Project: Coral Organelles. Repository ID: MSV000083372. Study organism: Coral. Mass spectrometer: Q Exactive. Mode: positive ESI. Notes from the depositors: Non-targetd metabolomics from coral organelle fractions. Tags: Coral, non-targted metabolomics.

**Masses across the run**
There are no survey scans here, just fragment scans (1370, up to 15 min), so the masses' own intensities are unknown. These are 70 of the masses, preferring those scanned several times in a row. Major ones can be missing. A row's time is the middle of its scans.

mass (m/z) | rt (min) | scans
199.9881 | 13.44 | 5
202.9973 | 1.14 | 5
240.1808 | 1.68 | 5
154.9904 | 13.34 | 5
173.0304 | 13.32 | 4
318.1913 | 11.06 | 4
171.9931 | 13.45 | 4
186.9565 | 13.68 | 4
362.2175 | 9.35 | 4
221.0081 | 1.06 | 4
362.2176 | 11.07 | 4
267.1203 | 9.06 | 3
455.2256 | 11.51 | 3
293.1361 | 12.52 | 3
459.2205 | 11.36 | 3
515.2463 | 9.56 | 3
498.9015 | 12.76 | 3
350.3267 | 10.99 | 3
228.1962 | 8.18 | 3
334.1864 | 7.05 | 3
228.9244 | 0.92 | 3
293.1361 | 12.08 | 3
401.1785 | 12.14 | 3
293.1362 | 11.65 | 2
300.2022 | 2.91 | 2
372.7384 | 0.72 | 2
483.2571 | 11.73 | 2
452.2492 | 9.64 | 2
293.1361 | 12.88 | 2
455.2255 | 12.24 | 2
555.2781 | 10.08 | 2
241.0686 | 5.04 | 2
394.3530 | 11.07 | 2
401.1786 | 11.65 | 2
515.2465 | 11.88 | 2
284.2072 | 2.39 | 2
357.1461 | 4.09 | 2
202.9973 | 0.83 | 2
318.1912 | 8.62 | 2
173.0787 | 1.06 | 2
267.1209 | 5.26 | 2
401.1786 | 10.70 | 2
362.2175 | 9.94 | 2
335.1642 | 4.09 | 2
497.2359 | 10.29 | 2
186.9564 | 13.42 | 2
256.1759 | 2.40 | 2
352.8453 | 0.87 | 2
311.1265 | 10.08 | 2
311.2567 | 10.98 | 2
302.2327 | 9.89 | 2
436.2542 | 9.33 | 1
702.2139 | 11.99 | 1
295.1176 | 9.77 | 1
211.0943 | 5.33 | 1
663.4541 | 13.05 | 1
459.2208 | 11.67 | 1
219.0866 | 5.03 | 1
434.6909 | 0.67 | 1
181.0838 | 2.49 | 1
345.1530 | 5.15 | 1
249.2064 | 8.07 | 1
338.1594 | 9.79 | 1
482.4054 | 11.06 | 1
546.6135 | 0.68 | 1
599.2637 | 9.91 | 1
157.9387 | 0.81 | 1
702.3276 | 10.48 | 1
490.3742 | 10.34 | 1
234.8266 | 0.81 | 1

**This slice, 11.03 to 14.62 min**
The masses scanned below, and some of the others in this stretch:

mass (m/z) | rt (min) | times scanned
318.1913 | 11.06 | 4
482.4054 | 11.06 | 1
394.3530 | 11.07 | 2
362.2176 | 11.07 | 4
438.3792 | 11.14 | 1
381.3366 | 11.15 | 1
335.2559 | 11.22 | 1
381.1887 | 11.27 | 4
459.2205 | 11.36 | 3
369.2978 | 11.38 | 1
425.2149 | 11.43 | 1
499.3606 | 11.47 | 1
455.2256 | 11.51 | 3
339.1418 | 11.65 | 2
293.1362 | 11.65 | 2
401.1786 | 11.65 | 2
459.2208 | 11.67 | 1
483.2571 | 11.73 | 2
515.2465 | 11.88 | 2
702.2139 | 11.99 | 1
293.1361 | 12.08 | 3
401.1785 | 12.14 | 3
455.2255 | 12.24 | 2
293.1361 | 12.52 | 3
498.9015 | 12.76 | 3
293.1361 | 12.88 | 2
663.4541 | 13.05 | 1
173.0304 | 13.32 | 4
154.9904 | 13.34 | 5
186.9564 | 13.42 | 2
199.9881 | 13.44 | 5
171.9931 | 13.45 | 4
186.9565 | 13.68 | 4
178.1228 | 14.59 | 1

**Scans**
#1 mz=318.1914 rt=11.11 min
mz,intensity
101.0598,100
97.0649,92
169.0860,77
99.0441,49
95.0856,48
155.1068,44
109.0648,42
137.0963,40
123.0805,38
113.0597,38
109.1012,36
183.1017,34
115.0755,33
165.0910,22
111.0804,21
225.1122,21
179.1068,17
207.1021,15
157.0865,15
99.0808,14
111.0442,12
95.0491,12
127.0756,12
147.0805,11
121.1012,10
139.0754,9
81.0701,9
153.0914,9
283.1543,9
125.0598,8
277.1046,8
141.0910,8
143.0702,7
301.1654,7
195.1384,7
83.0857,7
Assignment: Ion formula C15H28NO6+; adduct and structure open. Estimated probability 0.94.
Annotated peaks:
- 301.1654 C15H25O6+
- 283.1543 C15H23O5+
- 225.1122 C12H17O4+
- 207.1021 C12H15O3+
- 195.1384 C12H19O2+
- 183.1017 C10H15O3+
- 169.0860 C9H13O3+
- 165.0910 C10H13O2+
- 157.0865 C8H13O3+
- 155.1068 C9H15O2+
- 153.0914 C9H13O2+
- 147.0805 C10H11O+
- 143.0702 C7H11O3+
- 141.0910 C8H13O2+
- 139.0754 C8H11O2+
- 137.0963 C9H13O+
- 127.0756 C7H11O2+
- 125.0598 C7H9O2+
- 121.1012 C9H13+
- 115.0755 C6H11O2+
- 113.0597 C6H9O2+
- 111.0804 C7H11O+
- 111.0442 C6H7O2+
- 109.1012 C8H13+
- 109.0648 C7H9O+
- 101.0598 C5H9O2+
- 99.0808 C6H11O+
- 99.0441 C5H7O2+
- 97.0649 C6H9O+
- 95.0856 C7H11+
- 95.0491 C6H7O+
- 83.0857 C6H11+
- 81.0701 C6H9+

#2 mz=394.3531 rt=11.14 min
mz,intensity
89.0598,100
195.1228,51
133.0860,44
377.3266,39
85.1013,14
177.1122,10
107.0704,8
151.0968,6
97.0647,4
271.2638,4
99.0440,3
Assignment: Ion C21H48NO5+, likely [M+NH4]+ of C21H44O5; structure open. Estimated probability 0.95. Likely class: Organooxygen compounds.
Annotated peaks:
- 377.3266 C21H45O5+
- 195.1228 C8H19O5+
- 151.0968 C6H15O4+
- 107.0704 C4H11O3+
- 97.0647 C6H9O+
- 85.1013 C6H13+

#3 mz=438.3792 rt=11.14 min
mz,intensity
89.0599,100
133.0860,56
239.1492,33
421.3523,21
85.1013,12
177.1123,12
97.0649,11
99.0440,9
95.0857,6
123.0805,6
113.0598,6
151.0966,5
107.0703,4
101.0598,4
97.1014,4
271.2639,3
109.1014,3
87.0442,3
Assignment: Ion C23H52NO6+, likely [M+NH4]+ of C23H48O6; structure open. Estimated probability 0.96.
Annotated peaks:
- 421.3523 C23H49O6+
- 239.1492 C10H23O6+
- 151.0966 C6H15O4+
- 113.0598 C6H9O2+
- 99.0440 C5H7O2+
- 97.0649 C6H9O+
- 95.0857 C7H11+
- 85.1013 C6H13+

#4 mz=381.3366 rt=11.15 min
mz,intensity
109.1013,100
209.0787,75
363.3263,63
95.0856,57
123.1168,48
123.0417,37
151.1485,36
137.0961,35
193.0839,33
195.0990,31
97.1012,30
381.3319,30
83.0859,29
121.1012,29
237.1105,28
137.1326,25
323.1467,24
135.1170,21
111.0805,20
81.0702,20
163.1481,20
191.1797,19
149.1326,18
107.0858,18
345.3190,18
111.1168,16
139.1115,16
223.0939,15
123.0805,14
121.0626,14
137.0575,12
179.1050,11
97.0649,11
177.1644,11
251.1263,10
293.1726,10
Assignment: Ion formula C24H45O3+; adduct and structure open. Estimated probability 0.98.
Annotated peaks:
- 363.3263 C24H43O2+
- 191.1797 C14H23+
- 177.1644 C13H21+
- 163.1481 C12H19+
- 151.1485 C11H19+
- 149.1326 C11H17+
- 139.1115 C9H15O+
- 137.1326 C10H17+
- 137.0961 C9H13O+
- 135.1170 C10H15+
- 123.1168 C9H15+
- 121.1012 C9H13+
- 111.1168 C8H15+
- 111.0805 C7H11O+
- 109.1013 C8H13+
- 107.0858 C8H11+
- 97.1012 C7H13+
- 97.0649 C6H9O+
- 95.0856 C7H11+
- 83.0859 C6H11+
- 81.0702 C6H9+

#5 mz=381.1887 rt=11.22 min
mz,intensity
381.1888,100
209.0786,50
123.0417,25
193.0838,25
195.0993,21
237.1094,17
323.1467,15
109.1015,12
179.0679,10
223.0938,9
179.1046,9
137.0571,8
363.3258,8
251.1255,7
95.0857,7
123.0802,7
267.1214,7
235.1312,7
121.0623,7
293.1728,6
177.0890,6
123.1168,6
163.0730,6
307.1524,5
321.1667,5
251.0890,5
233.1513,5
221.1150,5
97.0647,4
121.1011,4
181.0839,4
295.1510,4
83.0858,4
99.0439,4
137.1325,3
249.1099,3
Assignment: Ion C18H30NaO7+, likely [M+Na]+ of C18H30O7; structure open. Estimated probability 0.95.
Annotated peaks:
- 381.1888 precursor
- 323.1467 C15H24NaO6+
- 321.1667 C16H26NaO5+
- 307.1524 C15H24NaO5+
- 295.1510 C14H24NaO5+
- 293.1728 C15H26NaO4+
- 267.1214 C12H20NaO5+
- 251.1255 C12H20NaO4+
- 251.0890 C11H16NaO5+
- 249.1099 C12H18NaO4+
- 237.1094 C11H18NaO4+
- 235.1312 C12H20NaO3+
- 233.1513 C13H22NaO2+
- 223.0938 C10H16NaO4+
- 221.1150 C11H18NaO3+
- 209.0786 C9H14NaO4+
- 195.0993 C9H16NaO3+
- 193.0838 C9H14NaO3+
- 181.0839 C8H14NaO3+
- 179.1046 C9H16NaO2+
- 179.0679 C8H12NaO3+
- 177.0890 C9H14NaO2+
- 163.0730 C8H12NaO2+
- 137.1325 C10H17+
- 123.1168 C9H15+
- 121.1011 C9H13+
- 121.0623 C6H10NaO+
- 109.1015 C8H13+
- 99.0439 C5H7O2+
- 97.0647 C6H9O+
- 95.0857 C7H11+
- 83.0858 C6H11+

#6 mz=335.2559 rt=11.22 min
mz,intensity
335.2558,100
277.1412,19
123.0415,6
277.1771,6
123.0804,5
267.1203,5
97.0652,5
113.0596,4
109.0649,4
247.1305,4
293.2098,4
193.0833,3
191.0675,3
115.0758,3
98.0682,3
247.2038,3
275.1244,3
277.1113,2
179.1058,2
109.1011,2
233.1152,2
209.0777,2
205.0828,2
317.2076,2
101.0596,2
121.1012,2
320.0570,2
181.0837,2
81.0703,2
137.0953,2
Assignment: Precursor loses C3H6 to 293.2098. Low-mass fragments fit 121.1012 C9H13+, 115.0758 C6H11O2+, 113.0596 C6H9O2+, 109.1011 C8H13+, 109.0649 C7H9O+, 101.0596 C5H9O2+, 97.0652 C6H9O+, 81.0703 C6H9+. Formula: undetermined. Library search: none.

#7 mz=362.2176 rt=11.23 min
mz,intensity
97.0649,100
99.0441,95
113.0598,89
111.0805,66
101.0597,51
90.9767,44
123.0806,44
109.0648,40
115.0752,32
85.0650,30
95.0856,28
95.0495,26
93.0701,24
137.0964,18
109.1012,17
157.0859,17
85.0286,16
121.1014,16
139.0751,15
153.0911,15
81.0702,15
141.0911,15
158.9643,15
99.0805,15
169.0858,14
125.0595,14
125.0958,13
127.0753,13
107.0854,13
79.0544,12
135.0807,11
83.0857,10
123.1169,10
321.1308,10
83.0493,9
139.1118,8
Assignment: Ion C17H32NO7+, likely [M+NH4]+ of C17H28O7; structure open. Estimated probability 0.93.
Annotated peaks:
- 169.0858 C9H13O3+
- 157.0859 C8H13O3+
- 153.0911 C9H13O2+
- 141.0911 C8H13O2+
- 139.1118 C9H15O+
- 139.0751 C8H11O2+
- 137.0964 C9H13O+
- 135.0807 C9H11O+
- 127.0753 C7H11O2+
- 125.0958 C8H13O+
- 125.0595 C7H9O2+
- 123.1169 C9H15+
- 121.1014 C9H13+
- 115.0752 C6H11O2+
- 113.0598 C6H9O2+
- 111.0805 C7H11O+
- 109.1012 C8H13+
- 109.0648 C7H9O+
- 107.0854 C8H11+
- 101.0597 C5H9O2+
- 99.0805 C6H11O+
- 99.0441 C5H7O2+
- 97.0649 C6H9O+
- 95.0856 C7H11+
- 95.0495 C6H7O+
- 93.0701 C7H9+
- 85.0650 C5H9O+
- 85.0286 C4H5O2+
- 83.0857 C6H11+
- 83.0493 C5H7O+
- 81.0702 C6H9+
- 79.0544 C6H7+

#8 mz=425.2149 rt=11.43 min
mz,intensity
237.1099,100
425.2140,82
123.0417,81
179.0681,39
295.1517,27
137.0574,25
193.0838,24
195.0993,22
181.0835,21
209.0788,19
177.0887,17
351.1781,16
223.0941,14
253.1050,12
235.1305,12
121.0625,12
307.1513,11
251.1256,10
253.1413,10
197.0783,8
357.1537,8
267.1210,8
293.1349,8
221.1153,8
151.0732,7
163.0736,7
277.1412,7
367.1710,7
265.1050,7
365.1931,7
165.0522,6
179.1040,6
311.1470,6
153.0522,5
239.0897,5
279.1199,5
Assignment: Ion C20H34NaO8+, likely [M+Na]+ of C20H34O8; structure open. Estimated probability 0.93.
Annotated peaks:
- 425.2140 precursor
- 365.1931 C18H30NaO6+
- 351.1781 C17H28NaO6+
- 311.1470 C14H24NaO6+
- 307.1513 C15H24NaO5+
- 295.1517 C14H24NaO5+
- 293.1349 C14H22NaO5+
- 279.1199 C13H20NaO5+
- 277.1412 C14H22NaO4+
- 267.1210 C12H20NaO5+
- 265.1050 C12H18NaO5+
- 253.1413 C12H22NaO4+
- 253.1050 C11H18NaO5+
- 251.1256 C12H20NaO4+
- 239.0897 C10H16NaO5+
- 237.1099 C11H18NaO4+
- 235.1305 C12H20NaO3+
- 223.0941 C10H16NaO4+
- 221.1153 C11H18NaO3+
- 209.0788 C9H14NaO4+
- 197.0783 C8H14NaO4+
- 195.0993 C9H16NaO3+
- 193.0838 C9H14NaO3+
- 181.0835 C8H14NaO3+
- 179.1040 C9H16NaO2+
- 179.0681 C8H12NaO3+
- 177.0887 C9H14NaO2+
- 165.0522 C7H10NaO3+
- 163.0736 C8H12NaO2+
- 153.0522 C6H10NaO3+
- 151.0732 C7H12NaO2+
- 121.0625 C6H10NaO+

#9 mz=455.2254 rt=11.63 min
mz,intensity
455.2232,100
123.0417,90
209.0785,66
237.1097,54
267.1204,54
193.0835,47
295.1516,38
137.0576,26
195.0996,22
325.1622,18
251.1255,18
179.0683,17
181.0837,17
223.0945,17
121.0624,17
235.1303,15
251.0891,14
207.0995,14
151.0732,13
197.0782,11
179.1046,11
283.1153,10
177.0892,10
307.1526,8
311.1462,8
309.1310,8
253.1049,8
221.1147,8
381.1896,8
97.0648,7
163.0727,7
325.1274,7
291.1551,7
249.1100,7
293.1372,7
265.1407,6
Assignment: Ion C21H36NaO9+, likely [M+Na]+ of C21H36O9; structure open. Estimated probability 0.92.
Annotated peaks:
- 455.2232 precursor
- 325.1622 C15H26NaO6+
- 325.1274 C14H22NaO7+
- 311.1462 C14H24NaO6+
- 309.1310 C14H22NaO6+
- 307.1526 C15H24NaO5+
- 295.1516 C14H24NaO5+
- 293.1372 C14H22NaO5+
- 283.1153 C12H20NaO6+
- 267.1204 C12H20NaO5+
- 265.1407 C13H22NaO4+
- 253.1049 C11H18NaO5+
- 251.1255 C12H20NaO4+
- 251.0891 C11H16NaO5+
- 249.1100 C12H18NaO4+
- 237.1097 C11H18NaO4+
- 235.1303 C12H20NaO3+
- 223.0945 C10H16NaO4+
- 221.1147 C11H18NaO3+
- 209.0785 C9H14NaO4+
- 207.0995 C10H16NaO3+
- 197.0782 C8H14NaO4+
- 195.0996 C9H16NaO3+
- 193.0835 C9H14NaO3+
- 181.0837 C8H14NaO3+
- 179.1046 C9H16NaO2+
- 179.0683 C8H12NaO3+
- 177.0892 C9H14NaO2+
- 163.0727 C8H12NaO2+
- 151.0732 C7H12NaO2+
- 121.0624 C6H10NaO+
- 97.0648 C6H9O+

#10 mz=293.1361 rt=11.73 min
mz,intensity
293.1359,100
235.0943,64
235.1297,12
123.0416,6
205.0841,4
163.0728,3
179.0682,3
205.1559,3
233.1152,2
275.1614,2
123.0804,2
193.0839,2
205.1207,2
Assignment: Ion C14H22NaO5+, likely [M+Na]+ of C14H22O5; structure open. Estimated probability 0.97.
Annotated peaks:
- 293.1359 precursor
- 235.1297 C12H20NaO3+
- 235.0943 C11H16NaO4+
- 205.1559 C12H22NaO+
- 205.0841 C10H14NaO3+
- 179.0682 C8H12NaO3+
- 163.0728 C8H12NaO2+

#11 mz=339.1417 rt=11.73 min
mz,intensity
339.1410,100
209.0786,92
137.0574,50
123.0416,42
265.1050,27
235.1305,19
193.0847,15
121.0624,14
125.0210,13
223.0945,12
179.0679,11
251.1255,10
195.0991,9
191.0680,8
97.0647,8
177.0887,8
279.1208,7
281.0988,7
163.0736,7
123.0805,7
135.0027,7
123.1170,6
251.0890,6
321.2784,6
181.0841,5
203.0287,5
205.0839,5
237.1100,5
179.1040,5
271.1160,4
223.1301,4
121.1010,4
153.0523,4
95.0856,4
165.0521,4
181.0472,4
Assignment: Ion C15H24NaO7+, likely [M+Na]+ of C15H24O7; structure open. Estimated probability 0.90.
Annotated peaks:
- 339.1410 precursor
- 281.0988 C12H18NaO6+
- 279.1208 C13H20NaO5+
- 271.1160 C11H20NaO6+
- 265.1050 C12H18NaO5+
- 251.1255 C12H20NaO4+
- 251.0890 C11H16NaO5+
- 237.1100 C11H18NaO4+
- 235.1305 C12H20NaO3+
- 223.1301 C11H20NaO3+
- 223.0945 C10H16NaO4+
- 209.0786 C9H14NaO4+
- 205.0839 C10H14NaO3+
- 195.0991 C9H16NaO3+
- 191.0680 C9H12NaO3+
- 181.0841 C8H14NaO3+
- 181.0472 C7H10NaO4+
- 179.1040 C9H16NaO2+
- 179.0679 C8H12NaO3+
- 177.0887 C9H14NaO2+
- 165.0521 C7H10NaO3+
- 163.0736 C8H12NaO2+
- 153.0523 C6H10NaO3+
- 125.0210 C4H6NaO3+
- 123.1170 C9H15+
- 121.1010 C9H13+
- 121.0624 C6H10NaO+
- 97.0647 C6H9O+
- 95.0856 C7H11+

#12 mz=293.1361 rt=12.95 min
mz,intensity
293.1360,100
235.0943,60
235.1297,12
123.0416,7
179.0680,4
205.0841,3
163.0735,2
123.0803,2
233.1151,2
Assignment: Ion C14H22NaO5+, likely [M+Na]+ of C14H22O5; structure open. Estimated probability 0.98.
Annotated peaks:
- 293.1360 precursor
- 235.1297 C12H20NaO3+
- 235.0943 C11H16NaO4+
- 205.0841 C10H14NaO3+
- 179.0680 C8H12NaO3+

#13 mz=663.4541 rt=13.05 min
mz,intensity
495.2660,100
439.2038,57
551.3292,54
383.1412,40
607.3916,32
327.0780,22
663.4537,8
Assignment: Tris(2,4-di-tert-butylphenyl)phosphate, C42H63O4P, [M+H]+, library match (level 2). SMILES CC(C)(C)c1ccc(OP(=O)(Oc2ccc(C(C)(C)C)cc2C(C)(C)C)Oc2ccc(C(C)(C)C)cc2C(C)(C)C)c(C(C)(C)C)c1.
Annotated peaks:
- 663.4537 precursor
- 607.3916 C38H56O4P+
- 551.3292 C34H48O4P+
- 495.2660 C30H40O4P+
- 439.2038 C26H32O4P+
- 383.1412 C22H24O4P+

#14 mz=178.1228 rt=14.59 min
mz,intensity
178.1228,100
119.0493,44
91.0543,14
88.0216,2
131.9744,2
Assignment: Ion formula C11H16NO+; adduct and structure open. Estimated probability 1.00.
Annotated peaks:
- 178.1228 precursor
- 119.0493 C8H7O+
- 91.0543 C7H7+
Ranked candidates for C11H16NO [M]+:
- trimethyl(phenacyl)azanium, C[N+](C)(C)CC(=O)c1ccccc1 51%
- none of these 49%

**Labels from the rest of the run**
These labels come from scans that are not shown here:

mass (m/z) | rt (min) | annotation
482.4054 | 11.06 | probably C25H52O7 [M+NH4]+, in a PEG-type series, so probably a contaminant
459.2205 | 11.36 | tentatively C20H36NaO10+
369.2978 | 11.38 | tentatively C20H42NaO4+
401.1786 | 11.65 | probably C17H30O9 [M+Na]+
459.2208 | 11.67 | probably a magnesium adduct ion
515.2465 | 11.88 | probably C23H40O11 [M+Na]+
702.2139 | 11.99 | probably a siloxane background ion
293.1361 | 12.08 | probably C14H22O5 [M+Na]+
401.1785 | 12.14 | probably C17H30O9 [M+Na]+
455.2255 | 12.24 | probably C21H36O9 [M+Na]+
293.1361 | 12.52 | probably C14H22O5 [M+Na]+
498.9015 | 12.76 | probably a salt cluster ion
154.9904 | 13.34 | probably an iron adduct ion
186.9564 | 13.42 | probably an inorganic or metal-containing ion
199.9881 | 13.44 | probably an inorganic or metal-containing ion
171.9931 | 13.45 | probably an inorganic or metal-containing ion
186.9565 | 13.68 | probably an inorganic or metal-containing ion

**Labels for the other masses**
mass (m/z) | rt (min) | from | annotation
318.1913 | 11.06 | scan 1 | C15H28NO6+
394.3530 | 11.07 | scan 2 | probably C21H44O5 [M+NH4]+, in a PEG-type series, so probably a contaminant
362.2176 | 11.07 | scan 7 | probably C17H28O7 [M+NH4]+
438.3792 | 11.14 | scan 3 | probably C23H48O6 [M+NH4]+, in a PEG-type series, so probably a contaminant
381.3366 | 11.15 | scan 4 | C24H45O3+
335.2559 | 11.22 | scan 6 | unknown
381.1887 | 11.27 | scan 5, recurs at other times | probably C18H30O7 [M+Na]+ (perhaps background, or a peak's tail)
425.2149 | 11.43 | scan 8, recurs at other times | probably C20H34O8 [M+Na]+ (perhaps background, or a peak's tail)
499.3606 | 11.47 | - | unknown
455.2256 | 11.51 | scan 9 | probably C21H36O9 [M+Na]+
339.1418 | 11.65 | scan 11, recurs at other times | probably C15H24O7 [M+Na]+ (perhaps background, or a peak's tail)
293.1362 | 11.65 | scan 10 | probably C14H22O5 [M+Na]+
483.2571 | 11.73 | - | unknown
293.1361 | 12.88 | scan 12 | probably C14H22O5 [M+Na]+
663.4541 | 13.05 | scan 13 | putatively Tris(2,4-di-tert-butylphenyl)phosphate, C42H63O4P [M+H]+, usually a lab contaminant
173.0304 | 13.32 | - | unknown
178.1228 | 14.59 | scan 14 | C11H16NO+